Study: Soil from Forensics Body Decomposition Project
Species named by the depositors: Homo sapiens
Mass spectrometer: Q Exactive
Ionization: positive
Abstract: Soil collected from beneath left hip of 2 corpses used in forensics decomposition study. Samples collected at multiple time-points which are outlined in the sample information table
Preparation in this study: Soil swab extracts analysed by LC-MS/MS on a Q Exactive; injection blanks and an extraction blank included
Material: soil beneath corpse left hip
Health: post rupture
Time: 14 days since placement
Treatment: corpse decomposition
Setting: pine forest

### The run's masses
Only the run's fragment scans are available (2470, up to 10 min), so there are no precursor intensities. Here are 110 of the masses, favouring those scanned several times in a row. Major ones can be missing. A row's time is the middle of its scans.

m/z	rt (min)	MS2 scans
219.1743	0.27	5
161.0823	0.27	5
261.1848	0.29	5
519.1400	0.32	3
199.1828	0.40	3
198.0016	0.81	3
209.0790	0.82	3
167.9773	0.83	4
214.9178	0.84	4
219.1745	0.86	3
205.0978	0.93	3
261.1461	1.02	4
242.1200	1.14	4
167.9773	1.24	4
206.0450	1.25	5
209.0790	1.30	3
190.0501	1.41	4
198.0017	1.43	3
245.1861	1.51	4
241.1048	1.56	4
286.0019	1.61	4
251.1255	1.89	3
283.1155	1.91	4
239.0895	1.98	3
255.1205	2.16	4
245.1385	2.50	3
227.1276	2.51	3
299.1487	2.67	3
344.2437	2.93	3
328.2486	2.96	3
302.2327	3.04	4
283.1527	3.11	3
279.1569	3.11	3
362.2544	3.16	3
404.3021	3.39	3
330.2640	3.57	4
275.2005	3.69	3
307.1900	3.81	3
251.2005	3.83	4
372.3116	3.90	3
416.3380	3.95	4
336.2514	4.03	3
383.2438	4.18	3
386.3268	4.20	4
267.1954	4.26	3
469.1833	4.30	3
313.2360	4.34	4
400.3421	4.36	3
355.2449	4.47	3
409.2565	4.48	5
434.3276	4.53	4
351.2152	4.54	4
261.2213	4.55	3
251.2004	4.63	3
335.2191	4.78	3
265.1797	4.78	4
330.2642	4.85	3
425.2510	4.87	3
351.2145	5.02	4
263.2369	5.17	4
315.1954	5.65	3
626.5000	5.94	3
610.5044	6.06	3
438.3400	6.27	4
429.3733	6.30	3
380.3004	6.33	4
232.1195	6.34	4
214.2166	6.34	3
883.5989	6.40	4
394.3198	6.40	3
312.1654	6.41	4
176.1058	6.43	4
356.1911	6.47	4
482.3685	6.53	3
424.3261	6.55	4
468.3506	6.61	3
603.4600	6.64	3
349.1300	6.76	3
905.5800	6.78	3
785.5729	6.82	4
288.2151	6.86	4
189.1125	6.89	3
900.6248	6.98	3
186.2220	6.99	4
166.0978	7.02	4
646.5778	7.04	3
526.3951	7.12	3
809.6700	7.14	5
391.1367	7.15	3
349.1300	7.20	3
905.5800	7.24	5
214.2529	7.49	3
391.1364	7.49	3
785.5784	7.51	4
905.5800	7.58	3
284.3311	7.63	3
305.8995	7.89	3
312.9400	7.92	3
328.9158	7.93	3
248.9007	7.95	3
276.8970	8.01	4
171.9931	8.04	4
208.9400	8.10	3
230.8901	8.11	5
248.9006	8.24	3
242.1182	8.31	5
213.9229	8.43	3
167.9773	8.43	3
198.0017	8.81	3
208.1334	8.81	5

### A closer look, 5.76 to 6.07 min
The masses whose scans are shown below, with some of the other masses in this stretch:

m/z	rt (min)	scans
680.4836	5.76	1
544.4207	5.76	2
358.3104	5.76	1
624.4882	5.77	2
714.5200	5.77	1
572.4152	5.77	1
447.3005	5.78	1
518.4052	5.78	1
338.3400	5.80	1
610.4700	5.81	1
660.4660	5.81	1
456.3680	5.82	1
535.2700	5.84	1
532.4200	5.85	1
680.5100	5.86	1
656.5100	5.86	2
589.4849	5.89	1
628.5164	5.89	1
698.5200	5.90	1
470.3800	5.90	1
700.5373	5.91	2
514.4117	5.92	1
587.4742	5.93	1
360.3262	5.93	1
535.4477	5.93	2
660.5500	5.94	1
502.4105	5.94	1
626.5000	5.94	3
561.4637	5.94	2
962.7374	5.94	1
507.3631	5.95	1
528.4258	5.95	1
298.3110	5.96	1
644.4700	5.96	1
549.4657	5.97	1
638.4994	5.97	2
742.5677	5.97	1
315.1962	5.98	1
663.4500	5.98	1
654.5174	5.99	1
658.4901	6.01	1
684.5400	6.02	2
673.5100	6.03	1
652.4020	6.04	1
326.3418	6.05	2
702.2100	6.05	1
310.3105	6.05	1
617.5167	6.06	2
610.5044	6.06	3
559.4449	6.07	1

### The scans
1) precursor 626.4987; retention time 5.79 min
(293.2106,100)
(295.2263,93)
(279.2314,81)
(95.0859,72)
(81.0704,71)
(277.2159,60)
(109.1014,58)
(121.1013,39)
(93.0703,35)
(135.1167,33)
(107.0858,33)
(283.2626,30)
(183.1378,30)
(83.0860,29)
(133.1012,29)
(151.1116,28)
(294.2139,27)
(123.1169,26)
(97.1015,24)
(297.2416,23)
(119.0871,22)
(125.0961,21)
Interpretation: Ion C36H68NO7+, likely [M+NH4]+ of C36H64O7; structure open. Estimated probability 0.90. Likely class: Fatty Acyls.
Peak assignments:
  81.0704 C6H9+
  83.0860 C6H11+
  93.0703 C7H9+
  95.0859 C7H11+
  97.1015 C7H13+
  107.0858 C8H11+
  109.1014 C8H13+
  123.1169 C9H15+
  125.0961 C8H13O+
  151.1116 C10H15O+
  183.1378 C11H19O2+
  277.2159 C18H29O2+
  279.2314 C18H31O2+
  283.2626 C18H35O2+
  293.2106 C18H29O3+
  295.2263 C18H31O3+
  297.2416 C18H33O3+

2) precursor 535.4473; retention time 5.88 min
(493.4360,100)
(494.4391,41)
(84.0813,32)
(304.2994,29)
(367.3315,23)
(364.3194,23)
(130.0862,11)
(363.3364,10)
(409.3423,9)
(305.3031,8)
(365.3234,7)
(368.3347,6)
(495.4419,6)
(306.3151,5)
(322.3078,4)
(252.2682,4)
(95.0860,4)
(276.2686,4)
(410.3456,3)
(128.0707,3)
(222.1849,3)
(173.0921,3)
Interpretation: Tentative composition C32H59N2O4+. Estimated probability 0.70.
Peak assignments:
  84.0813 C5H10N+
  130.0862 C6H12NO2+
  252.2682 C17H34N+
  304.2994 C21H38N+
  306.3151 C21H40N+
  363.3364 C23H43N2O+
  364.3194 C23H42NO2+
  367.3315 C22H43N2O2+
  409.3423 C24H45N2O3+
  493.4360 C30H57N2O3+

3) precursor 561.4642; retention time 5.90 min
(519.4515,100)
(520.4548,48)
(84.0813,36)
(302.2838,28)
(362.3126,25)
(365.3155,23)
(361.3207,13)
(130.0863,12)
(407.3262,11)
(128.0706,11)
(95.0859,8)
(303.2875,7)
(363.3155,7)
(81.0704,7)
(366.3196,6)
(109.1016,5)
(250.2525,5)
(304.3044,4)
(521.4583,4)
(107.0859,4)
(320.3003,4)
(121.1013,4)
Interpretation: Tentative composition C34H61N2O4+. Estimated probability 0.53.
Peak assignments:
  81.0704 C6H9+
  84.0813 C5H10N+
  95.0859 C7H11+
  109.1016 C8H13+
  128.0706 C6H10NO2+
  130.0863 C6H12NO2+
  250.2525 C17H32N+
  302.2838 C21H36N+
  361.3207 C23H41N2O+
  365.3155 C22H41N2O2+
  407.3262 C24H43N2O3+
  519.4515 C32H59N2O3+

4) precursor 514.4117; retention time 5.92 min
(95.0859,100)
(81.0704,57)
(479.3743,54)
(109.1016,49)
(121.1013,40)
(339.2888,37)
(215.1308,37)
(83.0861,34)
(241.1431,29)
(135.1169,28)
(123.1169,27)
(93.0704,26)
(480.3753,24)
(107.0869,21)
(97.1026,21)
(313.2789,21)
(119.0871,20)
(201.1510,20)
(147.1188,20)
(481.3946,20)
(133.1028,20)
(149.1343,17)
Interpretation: Tentative composition C29H56NO6+. Estimated probability 0.55.
Peak assignments:
  81.0704 C6H9+
  83.0861 C6H11+
  93.0704 C7H9+
  95.0859 C7H11+
  109.1016 C8H13+
  123.1169 C9H15+
  201.1510 C14H19N+•
  215.1308 C14H17NO+•
  241.1431 C13H21O4+
  339.2888 C21H39O3+
  479.3743 C29H51O5+

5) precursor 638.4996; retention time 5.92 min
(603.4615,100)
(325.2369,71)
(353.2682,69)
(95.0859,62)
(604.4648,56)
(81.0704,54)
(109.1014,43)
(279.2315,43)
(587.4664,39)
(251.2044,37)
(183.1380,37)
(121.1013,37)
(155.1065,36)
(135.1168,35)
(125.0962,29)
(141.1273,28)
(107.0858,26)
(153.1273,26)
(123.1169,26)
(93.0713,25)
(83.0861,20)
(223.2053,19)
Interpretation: Tentative composition C37H68NO7+. This ion alone may not settle the call. Estimated probability 0.89.
Peak assignments:
  81.0704 C6H9+
  83.0861 C6H11+
  95.0859 C7H11+
  107.0858 C8H11+
  109.1014 C8H13+
  123.1169 C9H15+
  125.0962 C8H13O+
  141.1273 C9H17O+
  153.1273 C10H17O+
  155.1065 C9H15O2+
  183.1380 C11H19O2+
  223.2053 C15H27O+
  279.2315 C18H31O2+
  325.2369 C19H33O4+
  353.2682 C21H37O4+
  603.4615 C37H63O6+

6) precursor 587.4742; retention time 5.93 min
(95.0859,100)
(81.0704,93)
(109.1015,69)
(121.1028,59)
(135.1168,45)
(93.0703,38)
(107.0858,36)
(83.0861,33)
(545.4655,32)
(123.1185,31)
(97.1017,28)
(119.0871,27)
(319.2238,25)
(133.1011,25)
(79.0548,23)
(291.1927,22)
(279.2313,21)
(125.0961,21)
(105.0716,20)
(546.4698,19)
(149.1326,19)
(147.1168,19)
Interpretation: Losses from the precursor: C2H2O to 545.4655. Fragments with one fitting formula: 149.1326 C11H17+, 147.1168 C11H15+, 109.1015 C8H13+, 107.0858 C8H11+, 97.1017 C7H13+, 95.0859 C7H11+, 93.0703 C7H9+, 83.0861 C6H11+, 81.0704 C6H9+, 79.0548 C6H7+.

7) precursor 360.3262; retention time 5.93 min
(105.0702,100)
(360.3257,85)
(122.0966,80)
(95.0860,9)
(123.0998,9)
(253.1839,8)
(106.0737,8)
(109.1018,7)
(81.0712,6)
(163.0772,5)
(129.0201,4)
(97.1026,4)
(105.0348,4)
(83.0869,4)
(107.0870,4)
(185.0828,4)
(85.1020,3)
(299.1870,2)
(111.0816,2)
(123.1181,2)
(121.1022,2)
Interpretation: Ion C24H42NO+, likely [M+H]+ of C24H41NO; structure open. Estimated probability 0.96. Likely class: Fatty Acyls.
Peak assignments:
  95.0860 C7H11+
  105.0702 C8H9+
  109.1018 C8H13+
  122.0966 C8H12N+
  360.3257 C24H42NO+ (precursor)

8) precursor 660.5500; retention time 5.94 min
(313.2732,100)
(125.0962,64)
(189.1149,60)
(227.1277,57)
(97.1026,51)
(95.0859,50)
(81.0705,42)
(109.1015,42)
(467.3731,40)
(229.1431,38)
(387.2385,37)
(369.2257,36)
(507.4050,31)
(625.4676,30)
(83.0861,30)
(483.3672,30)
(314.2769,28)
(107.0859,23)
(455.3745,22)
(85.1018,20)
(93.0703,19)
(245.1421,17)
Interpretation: Fragments with one fitting formula: 109.1015 C8H13+, 107.0859 C8H11+, 95.0859 C7H11+, 93.0703 C7H9+, 85.1018 C6H13+, 83.0861 C6H11+, 81.0705 C6H9+.

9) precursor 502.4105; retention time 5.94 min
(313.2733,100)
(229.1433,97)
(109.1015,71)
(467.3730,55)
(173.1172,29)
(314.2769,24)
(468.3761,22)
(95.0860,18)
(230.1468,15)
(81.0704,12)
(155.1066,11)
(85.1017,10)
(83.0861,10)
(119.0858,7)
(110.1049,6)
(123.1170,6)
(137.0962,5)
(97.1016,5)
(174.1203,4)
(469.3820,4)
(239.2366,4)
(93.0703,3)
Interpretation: Tentative composition C28H56NO6+.
Peak assignments:
  81.0704 C6H9+
  83.0861 C6H11+
  85.1017 C6H13+
  95.0860 C7H11+
  97.1016 C7H13+
  109.1015 C8H13+
  119.0858 C9H11+
  123.1170 C9H15+
  137.0962 C9H13O+
  155.1066 C9H15O2+
  173.1172 C9H17O3+
  229.1433 C12H21O4+
  313.2733 C19H37O3+
  467.3730 C28H51O5+

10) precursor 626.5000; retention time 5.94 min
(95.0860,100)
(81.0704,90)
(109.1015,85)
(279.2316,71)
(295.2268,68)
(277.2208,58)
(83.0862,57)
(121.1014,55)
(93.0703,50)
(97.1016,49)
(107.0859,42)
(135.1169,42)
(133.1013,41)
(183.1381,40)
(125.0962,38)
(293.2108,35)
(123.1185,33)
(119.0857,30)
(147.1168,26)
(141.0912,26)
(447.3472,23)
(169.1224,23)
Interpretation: Ion C36H68NO7+, likely [M+NH4]+ of C36H64O7; structure open. Estimated probability 0.91. Likely class: Fatty Acyls.
Peak assignments:
  81.0704 C6H9+
  83.0862 C6H11+
  93.0703 C7H9+
  95.0860 C7H11+
  97.1016 C7H13+
  107.0859 C8H11+
  109.1015 C8H13+
  119.0857 C9H11+
  125.0962 C8H13O+
  141.0912 C8H13O2+
  147.1168 C11H15+
  169.1224 C10H17O2+
  183.1381 C11H19O2+
  279.2316 C18H31O2+
  293.2108 C18H29O3+
  295.2268 C18H31O3+

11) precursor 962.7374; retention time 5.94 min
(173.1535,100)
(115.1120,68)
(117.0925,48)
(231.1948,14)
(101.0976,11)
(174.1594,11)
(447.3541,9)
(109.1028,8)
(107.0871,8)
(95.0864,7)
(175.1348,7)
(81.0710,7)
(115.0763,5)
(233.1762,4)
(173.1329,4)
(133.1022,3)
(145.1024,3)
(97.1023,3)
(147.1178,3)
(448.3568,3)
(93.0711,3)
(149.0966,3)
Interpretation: Tentative composition C49H104NO16+. Estimated probability 0.50.
Peak assignments:
  81.0710 C6H9+
  95.0864 C7H11+
  115.0763 C6H11O2+
  115.1120 C7H15O+
  173.1535 C10H21O2+
  231.1948 C13H27O3+
Ranked candidates for C49H100O16 [M+NH4]+:
  CCCCOCC(C)OCC(C)OCC(C)OCC(C)OCC(C)OCC(C)OCC(C)OCC(C)OCC(C)OCC(C)OCC(C)OCC(C)OCC(C)OCC(C)OCC(C)O (in silico): 13%
  other: 87%

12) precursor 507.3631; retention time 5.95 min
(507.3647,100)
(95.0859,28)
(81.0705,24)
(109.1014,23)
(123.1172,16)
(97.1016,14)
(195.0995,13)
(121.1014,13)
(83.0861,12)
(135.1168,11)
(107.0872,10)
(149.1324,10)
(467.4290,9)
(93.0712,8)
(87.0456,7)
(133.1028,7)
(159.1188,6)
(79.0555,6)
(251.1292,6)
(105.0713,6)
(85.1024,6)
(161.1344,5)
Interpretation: Tentative composition C28H52NaO6+.
Peak assignments:
  81.0705 C6H9+
  83.0861 C6H11+
  85.1024 C6H13+
  95.0859 C7H11+
  97.1016 C7H13+
  109.1014 C8H13+
  123.1172 C9H15+
  149.1324 C11H17+
  195.0995 C9H16NaO3+
  251.1292 C14H19O4+
  507.3647 C28H52NaO6+ (precursor)

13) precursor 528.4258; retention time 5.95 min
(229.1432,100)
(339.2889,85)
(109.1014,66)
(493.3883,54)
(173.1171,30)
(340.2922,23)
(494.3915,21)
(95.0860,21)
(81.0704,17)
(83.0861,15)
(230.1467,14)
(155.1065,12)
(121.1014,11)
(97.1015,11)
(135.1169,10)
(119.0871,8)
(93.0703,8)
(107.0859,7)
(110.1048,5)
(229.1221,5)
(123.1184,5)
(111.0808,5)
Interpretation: Ion C30H58NO6+, likely [M+NH4]+ of C30H54O6; structure open. Estimated probability 0.97. Likely class: Glycerolipids.
Peak assignments:
  81.0704 C6H9+
  83.0861 C6H11+
  93.0703 C7H9+
  95.0860 C7H11+
  97.1015 C7H13+
  107.0859 C8H11+
  109.1014 C8H13+
  111.0808 C7H11O+
  155.1065 C9H15O2+
  173.1171 C9H17O3+
  229.1221 C15H17O2+
  229.1432 C12H21O4+
  339.2889 C21H39O3+
  493.3883 C30H53O5+

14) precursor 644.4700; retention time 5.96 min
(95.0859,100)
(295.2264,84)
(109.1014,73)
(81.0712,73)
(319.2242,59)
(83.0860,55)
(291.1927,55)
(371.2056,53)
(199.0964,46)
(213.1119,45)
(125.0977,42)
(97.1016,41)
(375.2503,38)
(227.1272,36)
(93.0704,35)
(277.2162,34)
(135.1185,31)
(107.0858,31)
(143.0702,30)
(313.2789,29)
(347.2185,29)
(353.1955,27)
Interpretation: Fragments with one fitting formula: 109.1014 C8H13+, 107.0858 C8H11+, 97.1016 C7H13+, 95.0859 C7H11+, 93.0704 C7H9+, 83.0860 C6H11+.

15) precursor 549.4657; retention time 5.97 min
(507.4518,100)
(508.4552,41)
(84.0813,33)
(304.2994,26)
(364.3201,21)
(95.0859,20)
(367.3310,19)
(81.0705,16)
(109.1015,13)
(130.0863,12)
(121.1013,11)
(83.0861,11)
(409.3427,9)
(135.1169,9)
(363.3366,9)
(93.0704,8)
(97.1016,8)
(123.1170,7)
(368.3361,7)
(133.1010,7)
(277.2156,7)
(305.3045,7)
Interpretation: Fragments with one fitting formula: 123.1170 C9H15+, 109.1015 C8H13+, 97.1016 C7H13+, 95.0859 C7H11+, 93.0704 C7H9+, 84.0813 C5H10N+, 83.0861 C6H11+, 81.0705 C6H9+. Possible markers: 84.0813 (lysine or pipecolate immonium).

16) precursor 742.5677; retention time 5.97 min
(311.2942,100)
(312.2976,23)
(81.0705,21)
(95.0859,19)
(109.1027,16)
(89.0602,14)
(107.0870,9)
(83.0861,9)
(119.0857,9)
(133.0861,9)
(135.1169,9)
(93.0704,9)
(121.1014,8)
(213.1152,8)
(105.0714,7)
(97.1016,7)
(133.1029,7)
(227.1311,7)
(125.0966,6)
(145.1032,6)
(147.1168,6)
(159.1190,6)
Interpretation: Tentatively CCCCCCCCCCCCCCCCCC(=O)OCCOCCOCCOCCOCCOCCOCCOCCOCCOCCO or a related isomer (C38H76O12, [M+NH4]+). Estimated probability 0.60. Likely class: Fatty Acyls. A better scan would help confirm this.
Peak assignments:
  81.0705 C6H9+
  83.0861 C6H11+
  89.0602 C4H9O2+
  93.0704 C7H9+
  95.0859 C7H11+
  97.1016 C7H13+
  119.0857 C9H11+
  125.0966 C8H13O+
  147.1168 C11H15+
  311.2942 C20H39O2+

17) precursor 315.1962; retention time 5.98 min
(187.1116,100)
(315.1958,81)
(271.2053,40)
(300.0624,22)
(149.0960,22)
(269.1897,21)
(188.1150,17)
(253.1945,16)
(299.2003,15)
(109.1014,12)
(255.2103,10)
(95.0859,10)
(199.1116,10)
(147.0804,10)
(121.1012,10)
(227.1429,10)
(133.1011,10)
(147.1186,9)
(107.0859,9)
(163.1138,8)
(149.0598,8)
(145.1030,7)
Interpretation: [M+H]+ of C20H26O3; probably CC(C)c1ccc2c(c1)C(=O)CC1C(C)(C(=O)O)CCCC21C or a near isomer. Estimated probability 0.75. Likely class: Prenol lipids.
Peak assignments:
  95.0859 C7H11+
  107.0859 C8H11+
  109.1014 C8H13+
  147.0804 C10H11O+
  149.0598 C9H9O2+
  149.0960 C10H13O+
  187.1116 C13H15O+
  199.1116 C14H15O+
  227.1429 C16H19O+
  253.1945 C19H25+
  269.1897 C19H25O+
  271.2053 C19H27O+
  315.1958 C20H27O3+ (precursor)
Ranked candidates for C20H26O3 [M+H]+:
  CC(C)c1ccc2c(c1)C(=O)CC1C(C)(C(=O)O)CCCC21C: 26%
  12-Oxograndiflorenic acid, C=C1CC23CCC4C(C)(C(=O)O)CCCC4(C)C2=CC(=O)C1C3: 4%
  CC(C)c1ccc2c(c1)C(=O)CC1C(C)(OC=O)CCCC21C: 4%
  CC(C)c1ccc2c(c1)C(=O)CC1(C)C(C(=O)O)CCCC21C: 3%
  other: 63%

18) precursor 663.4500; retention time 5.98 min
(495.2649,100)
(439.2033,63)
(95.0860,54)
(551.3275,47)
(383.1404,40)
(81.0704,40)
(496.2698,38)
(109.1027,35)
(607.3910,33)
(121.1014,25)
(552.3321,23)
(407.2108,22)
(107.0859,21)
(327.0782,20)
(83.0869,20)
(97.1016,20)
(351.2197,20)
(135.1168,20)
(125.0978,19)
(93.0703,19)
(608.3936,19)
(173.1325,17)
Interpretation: Tentative composition C42H64O4P+. A better scan would help confirm this. Estimated probability 0.55.
Peak assignments:
  81.0704 C6H9+
  93.0703 C7H9+
  95.0860 C7H11+
  97.1016 C7H13+
  107.0859 C8H11+
  173.1325 C13H17+
  327.0782 C18H16O4P+
  383.1404 C22H24O4P+
  439.2033 C26H32O4P+
  495.2649 C30H40O4P+
  551.3275 C34H48O4P+
  607.3910 C38H56O4P+
Ranked candidates for C42H63O4P [M+H]+:
  Tris(2,4-di-tert-butylphenyl)phosphate, CC(C)(C)c1ccc(OP(=O)(Oc2ccc(C(C)(C)C)cc2C(C)(C)C)Oc2ccc(C(C)(C)C)cc2C(C)(C)C)c(C(C)(C)C)c1: 38%
  other: 62%

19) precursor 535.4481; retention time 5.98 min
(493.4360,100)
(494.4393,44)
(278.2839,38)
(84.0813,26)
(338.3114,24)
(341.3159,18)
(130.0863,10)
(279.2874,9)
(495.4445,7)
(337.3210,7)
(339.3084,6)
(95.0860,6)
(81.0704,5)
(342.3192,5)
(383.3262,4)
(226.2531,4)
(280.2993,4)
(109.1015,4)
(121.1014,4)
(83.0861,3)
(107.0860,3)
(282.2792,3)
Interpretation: Tentative composition C32H59N2O4+. Estimated probability 0.57.
Peak assignments:
  81.0704 C6H9+
  84.0813 C5H10N+
  95.0860 C7H11+
  130.0863 C6H12NO2+
  226.2531 C15H32N+
  278.2839 C19H36N+
  337.3210 C21H41N2O+
  341.3159 C20H41N2O2+
  383.3262 C22H43N2O3+
  493.4360 C30H57N2O3+

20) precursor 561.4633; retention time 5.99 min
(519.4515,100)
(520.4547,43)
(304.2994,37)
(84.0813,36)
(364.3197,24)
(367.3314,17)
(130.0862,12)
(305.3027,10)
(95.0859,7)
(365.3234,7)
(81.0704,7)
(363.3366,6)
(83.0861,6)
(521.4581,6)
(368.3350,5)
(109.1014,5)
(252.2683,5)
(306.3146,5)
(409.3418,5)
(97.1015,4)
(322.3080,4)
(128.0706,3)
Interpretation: Losses from the precursor: C2H2O to 519.4515. Fragments with one fitting formula: 109.1014 C8H13+, 95.0859 C7H11+, 84.0813 C5H10N+, 83.0861 C6H11+, 81.0704 C6H9+. Possible markers: 84.0813 (lysine or pipecolate immonium).

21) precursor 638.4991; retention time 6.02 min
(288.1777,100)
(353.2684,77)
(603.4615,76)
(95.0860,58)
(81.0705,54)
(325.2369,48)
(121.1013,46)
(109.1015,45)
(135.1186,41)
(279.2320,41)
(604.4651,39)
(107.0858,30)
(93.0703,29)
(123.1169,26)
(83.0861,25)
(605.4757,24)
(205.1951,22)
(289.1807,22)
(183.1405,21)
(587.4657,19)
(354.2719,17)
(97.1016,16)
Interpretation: Losses from the precursor: H2O + NH3 to 603.4615. Fragments with one fitting formula: 123.1169 C9H15+, 109.1015 C8H13+, 107.0858 C8H11+, 97.1016 C7H13+, 95.0860 C7H11+, 93.0703 C7H9+, 83.0861 C6H11+, 81.0705 C6H9+.

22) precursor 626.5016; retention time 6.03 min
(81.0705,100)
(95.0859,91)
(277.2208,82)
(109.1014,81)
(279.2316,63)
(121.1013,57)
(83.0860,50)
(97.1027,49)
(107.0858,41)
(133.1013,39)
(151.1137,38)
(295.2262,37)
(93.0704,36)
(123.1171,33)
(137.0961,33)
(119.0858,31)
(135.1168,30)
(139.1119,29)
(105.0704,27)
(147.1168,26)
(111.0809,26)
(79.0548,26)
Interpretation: Composition C36H68NO7+; not identified further. Estimated probability 0.95. Likely class: Fatty Acyls.
Peak assignments:
  79.0548 C6H7+
  81.0705 C6H9+
  83.0860 C6H11+
  93.0704 C7H9+
  95.0859 C7H11+
  105.0704 C8H9+
  107.0858 C8H11+
  109.1014 C8H13+
  111.0809 C7H11O+
  119.0858 C9H11+
  123.1171 C9H15+
  137.0961 C9H13O+
  139.1119 C9H15O+
  147.1168 C11H15+
  279.2316 C18H31O2+
  295.2262 C18H31O3+

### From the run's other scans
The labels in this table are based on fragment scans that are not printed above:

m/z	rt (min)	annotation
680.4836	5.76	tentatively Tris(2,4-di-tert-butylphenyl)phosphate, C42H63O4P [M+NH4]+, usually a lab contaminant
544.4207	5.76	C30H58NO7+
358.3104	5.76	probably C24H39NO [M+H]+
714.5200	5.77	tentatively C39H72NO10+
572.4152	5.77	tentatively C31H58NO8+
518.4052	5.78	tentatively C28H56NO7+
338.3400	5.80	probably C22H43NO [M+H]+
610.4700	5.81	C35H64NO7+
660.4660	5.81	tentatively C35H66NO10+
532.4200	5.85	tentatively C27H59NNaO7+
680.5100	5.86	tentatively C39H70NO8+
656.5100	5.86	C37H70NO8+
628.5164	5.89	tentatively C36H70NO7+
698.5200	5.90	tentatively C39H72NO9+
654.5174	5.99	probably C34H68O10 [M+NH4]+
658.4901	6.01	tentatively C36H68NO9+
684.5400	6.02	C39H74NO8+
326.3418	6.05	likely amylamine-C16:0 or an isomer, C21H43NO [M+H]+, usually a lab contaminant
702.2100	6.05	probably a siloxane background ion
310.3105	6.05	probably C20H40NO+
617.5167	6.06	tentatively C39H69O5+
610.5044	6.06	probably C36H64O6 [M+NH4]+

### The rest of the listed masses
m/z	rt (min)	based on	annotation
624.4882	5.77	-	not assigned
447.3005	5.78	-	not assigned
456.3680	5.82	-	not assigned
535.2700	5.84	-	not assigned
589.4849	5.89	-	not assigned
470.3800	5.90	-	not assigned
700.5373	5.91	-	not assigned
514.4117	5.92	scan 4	tentatively C29H56NO6+
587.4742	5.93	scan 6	not assigned
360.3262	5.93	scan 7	probably C24H41NO [M+H]+
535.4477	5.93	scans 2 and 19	tentatively C32H59N2O4+
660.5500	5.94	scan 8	not assigned
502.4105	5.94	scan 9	tentatively C28H56NO6+
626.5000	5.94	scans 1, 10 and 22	probably C36H64O7 [M+NH4]+
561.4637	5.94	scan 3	tentatively C34H61N2O4+
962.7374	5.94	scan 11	tentatively C49H104NO16+
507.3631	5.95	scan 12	tentatively C28H52NaO6+
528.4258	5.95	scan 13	probably C30H54O6 [M+NH4]+
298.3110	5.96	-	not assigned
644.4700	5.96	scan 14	not assigned
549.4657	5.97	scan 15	not assigned
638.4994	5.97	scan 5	tentatively C37H68NO7+
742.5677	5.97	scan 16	tentatively CCCCCCCCCCCCCCCCCC(=O)OCCOCCOCCOCCOCCOCCOCCOCCOCCOCCO or an isomer, C38H76O12 [M+NH4]+, usually a lab contaminant
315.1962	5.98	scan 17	likely CC(C)c1ccc2c(c1)C(=O)CC1C(C)(C(=O)O)CCCC21C or an isomer, C20H26O3 [M+H]+
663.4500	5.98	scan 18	tentatively C42H64O4P+
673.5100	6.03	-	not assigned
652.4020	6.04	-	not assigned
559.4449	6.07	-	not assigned